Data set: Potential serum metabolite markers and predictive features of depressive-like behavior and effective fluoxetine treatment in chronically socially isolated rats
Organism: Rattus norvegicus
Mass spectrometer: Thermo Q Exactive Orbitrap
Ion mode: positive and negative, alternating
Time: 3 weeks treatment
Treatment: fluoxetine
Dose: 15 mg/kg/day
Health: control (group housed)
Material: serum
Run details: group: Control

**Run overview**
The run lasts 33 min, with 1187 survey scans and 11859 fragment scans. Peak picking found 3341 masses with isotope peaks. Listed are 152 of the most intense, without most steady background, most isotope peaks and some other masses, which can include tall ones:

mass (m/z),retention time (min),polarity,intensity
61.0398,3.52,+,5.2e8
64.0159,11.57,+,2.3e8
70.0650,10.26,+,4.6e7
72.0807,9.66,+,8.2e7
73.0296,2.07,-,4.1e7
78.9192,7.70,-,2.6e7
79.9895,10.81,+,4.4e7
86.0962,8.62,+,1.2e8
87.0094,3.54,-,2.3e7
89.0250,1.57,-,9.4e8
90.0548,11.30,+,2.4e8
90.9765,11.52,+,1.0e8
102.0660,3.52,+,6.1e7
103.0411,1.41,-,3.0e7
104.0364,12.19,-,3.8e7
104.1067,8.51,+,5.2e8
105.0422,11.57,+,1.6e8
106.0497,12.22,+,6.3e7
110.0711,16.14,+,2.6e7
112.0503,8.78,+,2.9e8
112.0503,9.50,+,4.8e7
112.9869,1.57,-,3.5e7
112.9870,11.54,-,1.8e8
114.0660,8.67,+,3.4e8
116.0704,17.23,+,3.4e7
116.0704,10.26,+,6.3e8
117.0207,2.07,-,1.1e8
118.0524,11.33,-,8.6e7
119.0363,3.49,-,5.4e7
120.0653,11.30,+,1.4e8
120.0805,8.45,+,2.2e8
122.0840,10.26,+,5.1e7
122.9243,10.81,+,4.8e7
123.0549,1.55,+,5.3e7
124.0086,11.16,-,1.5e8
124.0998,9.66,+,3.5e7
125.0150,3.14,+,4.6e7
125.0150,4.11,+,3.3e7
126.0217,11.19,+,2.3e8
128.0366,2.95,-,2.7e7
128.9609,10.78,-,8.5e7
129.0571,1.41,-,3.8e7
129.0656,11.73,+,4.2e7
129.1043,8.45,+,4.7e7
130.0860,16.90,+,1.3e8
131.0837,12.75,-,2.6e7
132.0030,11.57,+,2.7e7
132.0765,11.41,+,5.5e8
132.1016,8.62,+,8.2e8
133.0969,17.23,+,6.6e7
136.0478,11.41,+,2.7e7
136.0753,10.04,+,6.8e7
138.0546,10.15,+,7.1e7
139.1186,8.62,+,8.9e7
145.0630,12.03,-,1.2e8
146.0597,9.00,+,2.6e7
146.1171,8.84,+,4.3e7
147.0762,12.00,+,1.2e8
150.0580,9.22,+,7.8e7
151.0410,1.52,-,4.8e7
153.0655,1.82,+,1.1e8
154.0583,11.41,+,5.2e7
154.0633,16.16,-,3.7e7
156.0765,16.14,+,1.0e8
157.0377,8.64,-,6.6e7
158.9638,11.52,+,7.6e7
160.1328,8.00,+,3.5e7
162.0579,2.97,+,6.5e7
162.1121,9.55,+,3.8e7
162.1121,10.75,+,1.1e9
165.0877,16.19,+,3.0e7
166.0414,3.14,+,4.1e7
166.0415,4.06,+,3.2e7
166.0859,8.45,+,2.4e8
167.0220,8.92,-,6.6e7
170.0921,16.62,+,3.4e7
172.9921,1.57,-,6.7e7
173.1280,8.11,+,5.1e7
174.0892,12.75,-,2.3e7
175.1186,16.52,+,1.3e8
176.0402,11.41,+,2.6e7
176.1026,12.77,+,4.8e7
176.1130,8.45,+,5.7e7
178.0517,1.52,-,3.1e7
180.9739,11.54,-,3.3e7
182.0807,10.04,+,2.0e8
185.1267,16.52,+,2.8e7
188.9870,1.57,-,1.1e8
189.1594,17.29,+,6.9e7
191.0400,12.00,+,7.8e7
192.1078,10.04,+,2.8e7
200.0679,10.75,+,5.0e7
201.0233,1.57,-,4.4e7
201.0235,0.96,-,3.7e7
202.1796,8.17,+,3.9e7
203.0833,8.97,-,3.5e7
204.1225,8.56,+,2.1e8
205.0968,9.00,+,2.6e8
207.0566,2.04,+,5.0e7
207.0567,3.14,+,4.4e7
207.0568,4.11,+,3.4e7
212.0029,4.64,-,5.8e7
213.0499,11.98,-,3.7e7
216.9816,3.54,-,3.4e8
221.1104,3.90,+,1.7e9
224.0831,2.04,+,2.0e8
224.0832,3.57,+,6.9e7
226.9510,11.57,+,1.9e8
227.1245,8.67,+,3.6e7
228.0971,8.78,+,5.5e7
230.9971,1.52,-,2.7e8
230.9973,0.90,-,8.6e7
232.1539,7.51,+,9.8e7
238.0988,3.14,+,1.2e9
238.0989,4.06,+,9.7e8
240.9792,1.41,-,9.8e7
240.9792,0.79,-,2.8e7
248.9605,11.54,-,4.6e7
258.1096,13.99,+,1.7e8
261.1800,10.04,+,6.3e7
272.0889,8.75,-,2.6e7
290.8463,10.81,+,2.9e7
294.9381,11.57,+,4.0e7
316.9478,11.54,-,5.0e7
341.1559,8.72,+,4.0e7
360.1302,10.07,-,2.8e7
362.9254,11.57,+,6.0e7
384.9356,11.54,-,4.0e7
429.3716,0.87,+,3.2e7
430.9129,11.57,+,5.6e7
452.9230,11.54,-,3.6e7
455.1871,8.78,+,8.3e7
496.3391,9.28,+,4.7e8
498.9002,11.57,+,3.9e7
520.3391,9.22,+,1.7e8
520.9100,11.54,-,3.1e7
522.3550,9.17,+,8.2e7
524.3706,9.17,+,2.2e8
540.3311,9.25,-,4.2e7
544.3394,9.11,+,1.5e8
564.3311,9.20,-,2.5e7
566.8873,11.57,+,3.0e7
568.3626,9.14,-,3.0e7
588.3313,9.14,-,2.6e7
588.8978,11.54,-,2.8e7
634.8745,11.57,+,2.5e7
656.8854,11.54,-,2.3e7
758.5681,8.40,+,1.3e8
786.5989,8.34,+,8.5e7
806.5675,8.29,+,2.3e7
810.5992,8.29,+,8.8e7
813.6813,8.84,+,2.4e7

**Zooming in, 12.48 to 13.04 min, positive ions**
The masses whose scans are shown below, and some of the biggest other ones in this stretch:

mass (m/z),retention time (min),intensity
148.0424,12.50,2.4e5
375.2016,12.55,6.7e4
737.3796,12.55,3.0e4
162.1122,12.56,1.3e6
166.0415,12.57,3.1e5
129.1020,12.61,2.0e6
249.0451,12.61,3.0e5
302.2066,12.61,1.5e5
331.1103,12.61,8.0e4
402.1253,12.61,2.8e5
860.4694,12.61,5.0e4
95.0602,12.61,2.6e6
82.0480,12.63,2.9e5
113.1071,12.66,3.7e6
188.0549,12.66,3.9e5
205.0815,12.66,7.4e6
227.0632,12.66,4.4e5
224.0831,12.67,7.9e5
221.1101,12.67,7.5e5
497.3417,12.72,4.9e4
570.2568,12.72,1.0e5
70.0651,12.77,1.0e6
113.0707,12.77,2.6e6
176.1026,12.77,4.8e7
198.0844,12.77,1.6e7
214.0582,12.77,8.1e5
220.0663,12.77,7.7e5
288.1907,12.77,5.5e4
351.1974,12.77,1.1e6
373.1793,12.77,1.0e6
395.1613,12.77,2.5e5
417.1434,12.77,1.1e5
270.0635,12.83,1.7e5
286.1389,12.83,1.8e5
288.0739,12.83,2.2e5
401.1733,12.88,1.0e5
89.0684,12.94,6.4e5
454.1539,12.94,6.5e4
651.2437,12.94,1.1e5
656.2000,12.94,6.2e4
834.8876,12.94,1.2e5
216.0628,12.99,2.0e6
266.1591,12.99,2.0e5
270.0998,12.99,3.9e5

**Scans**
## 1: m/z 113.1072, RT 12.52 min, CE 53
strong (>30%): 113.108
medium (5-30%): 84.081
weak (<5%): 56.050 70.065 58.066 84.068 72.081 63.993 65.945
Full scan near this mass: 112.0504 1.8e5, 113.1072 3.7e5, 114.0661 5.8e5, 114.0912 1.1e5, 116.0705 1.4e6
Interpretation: [M+H]+, C6H12N2, C1CN2CCN1CC2, 1,4-Diazabicyclo[2.2.2]octane [level 2].
Peak assignments: 56.050 C3H6N+ | 58.066 C3H8N+ | 70.065 C4H8N+ | 84.081 C5H10N+ | 113.108 precursor

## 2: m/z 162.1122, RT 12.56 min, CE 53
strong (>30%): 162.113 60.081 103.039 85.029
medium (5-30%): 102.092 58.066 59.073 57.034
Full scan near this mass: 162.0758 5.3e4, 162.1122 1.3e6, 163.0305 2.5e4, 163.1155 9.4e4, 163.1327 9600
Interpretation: Composition C7H16NO3+; not identified further. Class: Organonitrogen compounds.
Peak assignments: 57.034 C3H5O+ | 58.066 C3H8N+ | 60.081 C3H10N+ | 85.029 C4H5O2+ | 102.092 C5H12NO+ | 103.039 C4H7O3+ | 162.113 precursor

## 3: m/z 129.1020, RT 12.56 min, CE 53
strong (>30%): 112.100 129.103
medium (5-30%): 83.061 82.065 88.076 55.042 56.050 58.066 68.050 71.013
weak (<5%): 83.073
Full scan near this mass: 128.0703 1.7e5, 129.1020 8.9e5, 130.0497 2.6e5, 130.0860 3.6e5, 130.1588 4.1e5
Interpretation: Composition C6H13N2O+; not identified further.
Peak assignments: 56.050 C3H6N+ | 58.066 C3H8N+ | 68.050 C4H6N+ | 82.065 C5H8N+ | 83.061 C4H7N2+ | 88.076 C4H10NO+ | 129.103 precursor

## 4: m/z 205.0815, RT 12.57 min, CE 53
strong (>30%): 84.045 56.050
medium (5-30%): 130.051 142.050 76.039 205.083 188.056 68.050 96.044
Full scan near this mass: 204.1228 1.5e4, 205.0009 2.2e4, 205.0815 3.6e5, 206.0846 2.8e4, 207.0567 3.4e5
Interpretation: Putatively Glutamylglycine (C7H12N2O5, [M+H]+): NC(CCC(=O)NCC(=O)O)C(=O)O.
Peak assignments: 56.050 C3H6N+ | 68.050 C4H6N+ | 76.039 C2H6NO2+ | 84.045 C4H6NO+ | 96.044 C5H6NO+ | 130.051 C5H8NO3+ | 142.050 C6H8NO3+ | 188.056 C7H10NO5+ | 205.083 precursor

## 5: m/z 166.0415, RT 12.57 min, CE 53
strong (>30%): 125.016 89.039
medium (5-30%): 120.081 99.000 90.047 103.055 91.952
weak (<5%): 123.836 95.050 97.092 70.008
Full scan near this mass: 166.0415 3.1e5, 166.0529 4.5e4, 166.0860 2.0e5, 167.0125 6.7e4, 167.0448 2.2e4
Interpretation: Composition C9H9ClN+; not identified further. Class: Benzene and substituted derivatives.
Peak assignments: 89.039 C7H5+ | 90.047 C7H6+• | 99.000 C5H4Cl+ | 103.055 C8H7+ | 125.016 C7H6Cl+

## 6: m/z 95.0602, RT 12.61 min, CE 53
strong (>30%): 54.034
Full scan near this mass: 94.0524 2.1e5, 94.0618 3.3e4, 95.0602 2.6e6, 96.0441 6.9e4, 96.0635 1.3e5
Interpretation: Composition C5H7N2+; not identified further. This scan alone may not settle the call.
Peak assignments: 54.034 C3H4N+

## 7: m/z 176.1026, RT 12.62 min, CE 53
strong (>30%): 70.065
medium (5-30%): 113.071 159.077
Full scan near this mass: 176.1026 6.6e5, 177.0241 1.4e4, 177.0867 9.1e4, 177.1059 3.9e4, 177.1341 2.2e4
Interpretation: Citrulline, C6H13N3O3, [M+H]+, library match (level 2). SMILES N=C(O)NCCCC(N)C(=O)O. (Carboxylic acids and derivatives).
Peak assignments: 70.065 C4H8N+ | 113.071 C5H9N2O+ | 159.077 C6H11N2O3+

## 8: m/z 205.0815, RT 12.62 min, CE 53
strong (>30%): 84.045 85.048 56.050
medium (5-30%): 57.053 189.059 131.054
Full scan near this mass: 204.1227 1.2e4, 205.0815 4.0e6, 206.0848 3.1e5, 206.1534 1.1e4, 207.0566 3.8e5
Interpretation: Likely formula C7H12N2O5 ([M+H]+, ion C7H13N2O5+).

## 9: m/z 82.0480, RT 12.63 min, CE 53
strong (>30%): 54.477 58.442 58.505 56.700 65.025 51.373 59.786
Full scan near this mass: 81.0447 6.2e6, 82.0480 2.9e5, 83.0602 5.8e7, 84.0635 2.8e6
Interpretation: Composition C4H5N2+; not identified further. The selected precursor is its M+1 isotope peak.

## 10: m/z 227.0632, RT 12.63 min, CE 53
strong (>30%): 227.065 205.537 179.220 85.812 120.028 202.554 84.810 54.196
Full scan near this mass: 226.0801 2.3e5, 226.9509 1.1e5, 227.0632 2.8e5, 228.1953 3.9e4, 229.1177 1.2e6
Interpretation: Appears at about the same time as scan 4, and together they fit one molecule, C7H12N2O5, as [M+H]+ there and [M+Na]+ here. So this ion is probably C7H12N2NaO5+.

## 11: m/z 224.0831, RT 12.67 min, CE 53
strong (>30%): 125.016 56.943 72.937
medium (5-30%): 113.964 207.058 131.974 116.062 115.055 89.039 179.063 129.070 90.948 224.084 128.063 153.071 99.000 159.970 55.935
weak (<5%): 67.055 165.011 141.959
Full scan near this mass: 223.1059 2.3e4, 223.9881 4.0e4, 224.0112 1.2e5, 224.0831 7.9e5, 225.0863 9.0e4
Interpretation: Composition C12H15ClNO+; not identified further. Class: Benzene and substituted derivatives.
Peak assignments: 67.055 C5H7+ | 89.039 C7H5+ | 99.000 C5H4Cl+ | 115.055 C9H7+ | 116.062 C9H8+• | 125.016 C7H6Cl+ | 129.070 C10H9+ | 165.011 C9H6ClO+ | 179.063 C11H12Cl+ | 207.058 C12H12ClO+ | 224.084 precursor

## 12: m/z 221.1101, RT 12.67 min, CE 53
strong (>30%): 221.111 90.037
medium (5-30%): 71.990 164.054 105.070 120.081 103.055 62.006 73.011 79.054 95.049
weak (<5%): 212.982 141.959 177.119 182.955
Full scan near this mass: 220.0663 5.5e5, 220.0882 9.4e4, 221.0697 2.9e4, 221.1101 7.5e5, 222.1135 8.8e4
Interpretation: Tentatively Xylazine, Cc1cccc(C)c1NC1=NCCCS1 (C12H16N2S, [M+H]+). Class: Benzene and substituted derivatives.
Structure candidates for C12H16N2S [M+H]+, most likely first: Xylazine, Cc1cccc(C)c1NC1=NCCCS1 0.63 | other 0.37
Peak assignments: 62.006 CH4NS+ | 71.990 C2H2NS+ | 73.011 C3H5S+ | 79.054 C6H7+ | 90.037 C3H8NS+ | 103.055 C8H7+ | 105.070 C8H9+ | 120.081 C8H10N+ | 164.054 C9H10NS+ | 221.111 precursor

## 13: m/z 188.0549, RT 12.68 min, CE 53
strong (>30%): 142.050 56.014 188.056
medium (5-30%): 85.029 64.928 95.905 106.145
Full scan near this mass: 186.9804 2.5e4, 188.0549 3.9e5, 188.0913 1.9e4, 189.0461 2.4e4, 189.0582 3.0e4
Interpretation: Appears at about the same time as scan 4, and the two masses fit one molecule, C7H12N2O5, as [M+H]+ there and [M+H-NH3]+ here. That would make the ion C7H10NO5+.
Peak assignments: 56.014 C2H2NO+ | 85.029 C4H5O2+ | 142.050 C6H8NO3+ | 188.056 precursor

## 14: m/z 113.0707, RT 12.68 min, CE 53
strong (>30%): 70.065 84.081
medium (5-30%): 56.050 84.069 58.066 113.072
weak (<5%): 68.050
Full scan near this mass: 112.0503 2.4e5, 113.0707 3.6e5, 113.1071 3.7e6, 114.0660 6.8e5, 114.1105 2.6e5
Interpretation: Elutes with scan 7, which has this ion among its fragments, so it may be a piece formed before the scan. From this scan alone: Composition C5H9N2O+; not identified further. Possibly formed in the source.
Peak assignments: 56.050 C3H6N+ | 58.066 C3H8N+ | 68.050 C4H6N+ | 70.065 C4H8N+ | 113.072 precursor

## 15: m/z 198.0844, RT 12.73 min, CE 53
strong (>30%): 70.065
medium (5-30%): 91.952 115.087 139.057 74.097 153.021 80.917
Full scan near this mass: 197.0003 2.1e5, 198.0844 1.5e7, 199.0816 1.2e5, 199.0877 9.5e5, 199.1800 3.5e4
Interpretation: Elutes with scan 7, and the two masses fit one molecule, C6H13N3O3, as [M+H]+ there and [M+Na]+ here. [M+Na]+ of C6H13N3O3, probably Citrulline, NC(=O)NCCCC(N)C(=O)O. Class: Carboxylic acids and derivatives. Another ion of the same compound would help confirm this.
Peak assignments: 70.065 C4H8N+ | 74.097 C4H12N+ | 115.087 C5H11N2O+

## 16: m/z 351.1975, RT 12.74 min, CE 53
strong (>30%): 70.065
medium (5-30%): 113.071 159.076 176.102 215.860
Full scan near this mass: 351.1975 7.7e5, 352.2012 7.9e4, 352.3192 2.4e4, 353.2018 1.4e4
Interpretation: Comes out with scan 7, and together they fit one molecule, C6H13N3O3, as [M+H]+ there and [2M+H]+ here. That would make the ion C12H27N6O6+.
Peak assignments: 70.065 C4H8N+ | 113.071 C5H9N2O+ | 159.076 C6H11N2O3+

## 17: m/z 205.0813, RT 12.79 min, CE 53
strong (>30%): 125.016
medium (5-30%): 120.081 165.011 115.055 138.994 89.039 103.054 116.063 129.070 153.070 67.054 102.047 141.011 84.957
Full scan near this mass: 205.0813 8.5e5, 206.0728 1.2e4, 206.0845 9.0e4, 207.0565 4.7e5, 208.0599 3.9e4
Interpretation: Composition C7H13N2O5+; not identified further. This scan alone may not settle the call. Much of the strong signal is not assigned to this ion.

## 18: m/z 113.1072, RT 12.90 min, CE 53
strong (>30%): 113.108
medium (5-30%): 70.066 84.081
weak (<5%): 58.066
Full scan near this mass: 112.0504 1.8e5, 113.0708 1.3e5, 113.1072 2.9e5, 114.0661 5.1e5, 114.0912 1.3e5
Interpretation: Likely formula C6H12N2 ([M+H]+, ion C6H13N2+).
Structure candidates for C6H12N2 [M+H]+, most likely first: 1,4-Diazabicyclo[2.2.2]octane, C1CN2CCN1CC2 0.34 | other 0.66
Peak assignments: 58.066 C3H8N+ | 70.066 C4H8N+ | 84.081 C5H10N+ | 113.108 precursor

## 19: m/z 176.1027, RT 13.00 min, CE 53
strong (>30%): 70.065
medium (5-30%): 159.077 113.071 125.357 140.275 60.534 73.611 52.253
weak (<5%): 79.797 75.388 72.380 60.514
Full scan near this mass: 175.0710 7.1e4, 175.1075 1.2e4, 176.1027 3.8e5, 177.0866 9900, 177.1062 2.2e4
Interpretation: Citrulline, NC(=O)NCCCC(N)C(=O)O; C6H13N3O3, [M+H]+. No standard was run. Class: Carboxylic acids and derivatives.
Structure candidates for C6H13N3O3 [M+H]+, most likely first: Citrulline, NC(=O)NCCCC(N)C(=O)O 0.95 | other 0.05
Peak assignments: 70.065 C4H8N+ | 113.071 C5H9N2O+ | 159.077 C6H11N2O3+

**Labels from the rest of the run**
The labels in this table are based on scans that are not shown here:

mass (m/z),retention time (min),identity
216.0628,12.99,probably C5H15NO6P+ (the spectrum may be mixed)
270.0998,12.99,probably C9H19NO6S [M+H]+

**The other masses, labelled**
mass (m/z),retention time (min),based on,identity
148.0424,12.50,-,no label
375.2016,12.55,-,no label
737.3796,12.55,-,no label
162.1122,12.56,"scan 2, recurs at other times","C7H16NO3+ (perhaps background, or a peak's tail)"
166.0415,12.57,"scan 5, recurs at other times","C9H9ClN+ (perhaps background, or a peak's tail)"
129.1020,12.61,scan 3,C6H13N2O+
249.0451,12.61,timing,probably [M+2Na-H]+ of the molecule that gives 205.0815 (putatively Glutamylglycine)
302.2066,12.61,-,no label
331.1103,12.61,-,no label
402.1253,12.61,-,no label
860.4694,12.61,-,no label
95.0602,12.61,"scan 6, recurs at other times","probably C5H7N2+ (perhaps background, or a peak's tail)"
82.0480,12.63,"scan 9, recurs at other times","perhaps an isotope peak of C4H5N2+ (perhaps background, or a peak's tail)"
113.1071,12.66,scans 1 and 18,"putatively 1,4-Diazabicyclo[2.2.2]octane, C6H12N2 [M+H]+, usually a lab contaminant"
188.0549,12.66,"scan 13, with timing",probably [M+H-NH3]+ of the molecule that gives 205.0815 (putatively Glutamylglycine)
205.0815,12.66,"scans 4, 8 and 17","putatively Glutamylglycine, C7H12N2O5 [M+H]+"
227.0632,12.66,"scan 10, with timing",probably [M+Na]+ of the molecule that gives 205.0815 (putatively Glutamylglycine)
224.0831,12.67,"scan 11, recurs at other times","C12H15ClNO+ (perhaps background, or a peak's tail)"
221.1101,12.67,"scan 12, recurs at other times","tentatively Xylazine, C12H16N2S [M+H]+ (perhaps background, or a peak's tail)"
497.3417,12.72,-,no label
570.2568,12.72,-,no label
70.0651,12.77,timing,probably an in-source fragment of the molecule that gives 176.1026 (putatively Citrulline)
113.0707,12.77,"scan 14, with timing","C5H9N2O+, probably an in-source fragment of the molecule that gives 176.1026 (putatively Citrulline)"
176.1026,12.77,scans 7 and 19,"putatively Citrulline, C6H13N3O3 [M+H]+"
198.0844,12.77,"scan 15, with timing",probably [M+Na]+ of the molecule that gives 176.1026 (putatively Citrulline)
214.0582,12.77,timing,probably [M+K]+ of the molecule that gives 176.1026 (putatively Citrulline)
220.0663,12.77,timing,probably [M+2Na-H]+ of the molecule that gives 176.1026 (putatively Citrulline)
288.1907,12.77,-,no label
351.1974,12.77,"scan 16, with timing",probably [2M+H]+ of the molecule that gives 176.1026 (putatively Citrulline)
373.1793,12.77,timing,probably [2M+Na]+ of the molecule that gives 176.1026 (putatively Citrulline)
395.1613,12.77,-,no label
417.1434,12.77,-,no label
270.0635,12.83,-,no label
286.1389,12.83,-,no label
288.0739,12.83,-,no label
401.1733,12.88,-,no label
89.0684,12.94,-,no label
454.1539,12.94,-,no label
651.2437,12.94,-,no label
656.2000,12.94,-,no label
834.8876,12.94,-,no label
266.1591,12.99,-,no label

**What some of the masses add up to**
- At 12.66 min, 4 masses probably come from one molecule, putatively Glutamylglycine (C7H12N2O5): 205.0815 [M+H]+, 227.0632 [M+Na]+, 249.0451 [M+2Na-H]+ and 188.0549 [M+H-NH3]+.
- At 12.77 min, 8 masses probably come from one molecule, putatively Citrulline (C6H13N3O3): 176.1026 [M+H]+, 198.0844 [M+Na]+, 214.0582 [M+K]+, 220.0663 [M+2Na-H]+, 351.1974 [2M+H]+, 373.1793 [2M+Na]+, 70.0651 fragment and 113.0707 fragment.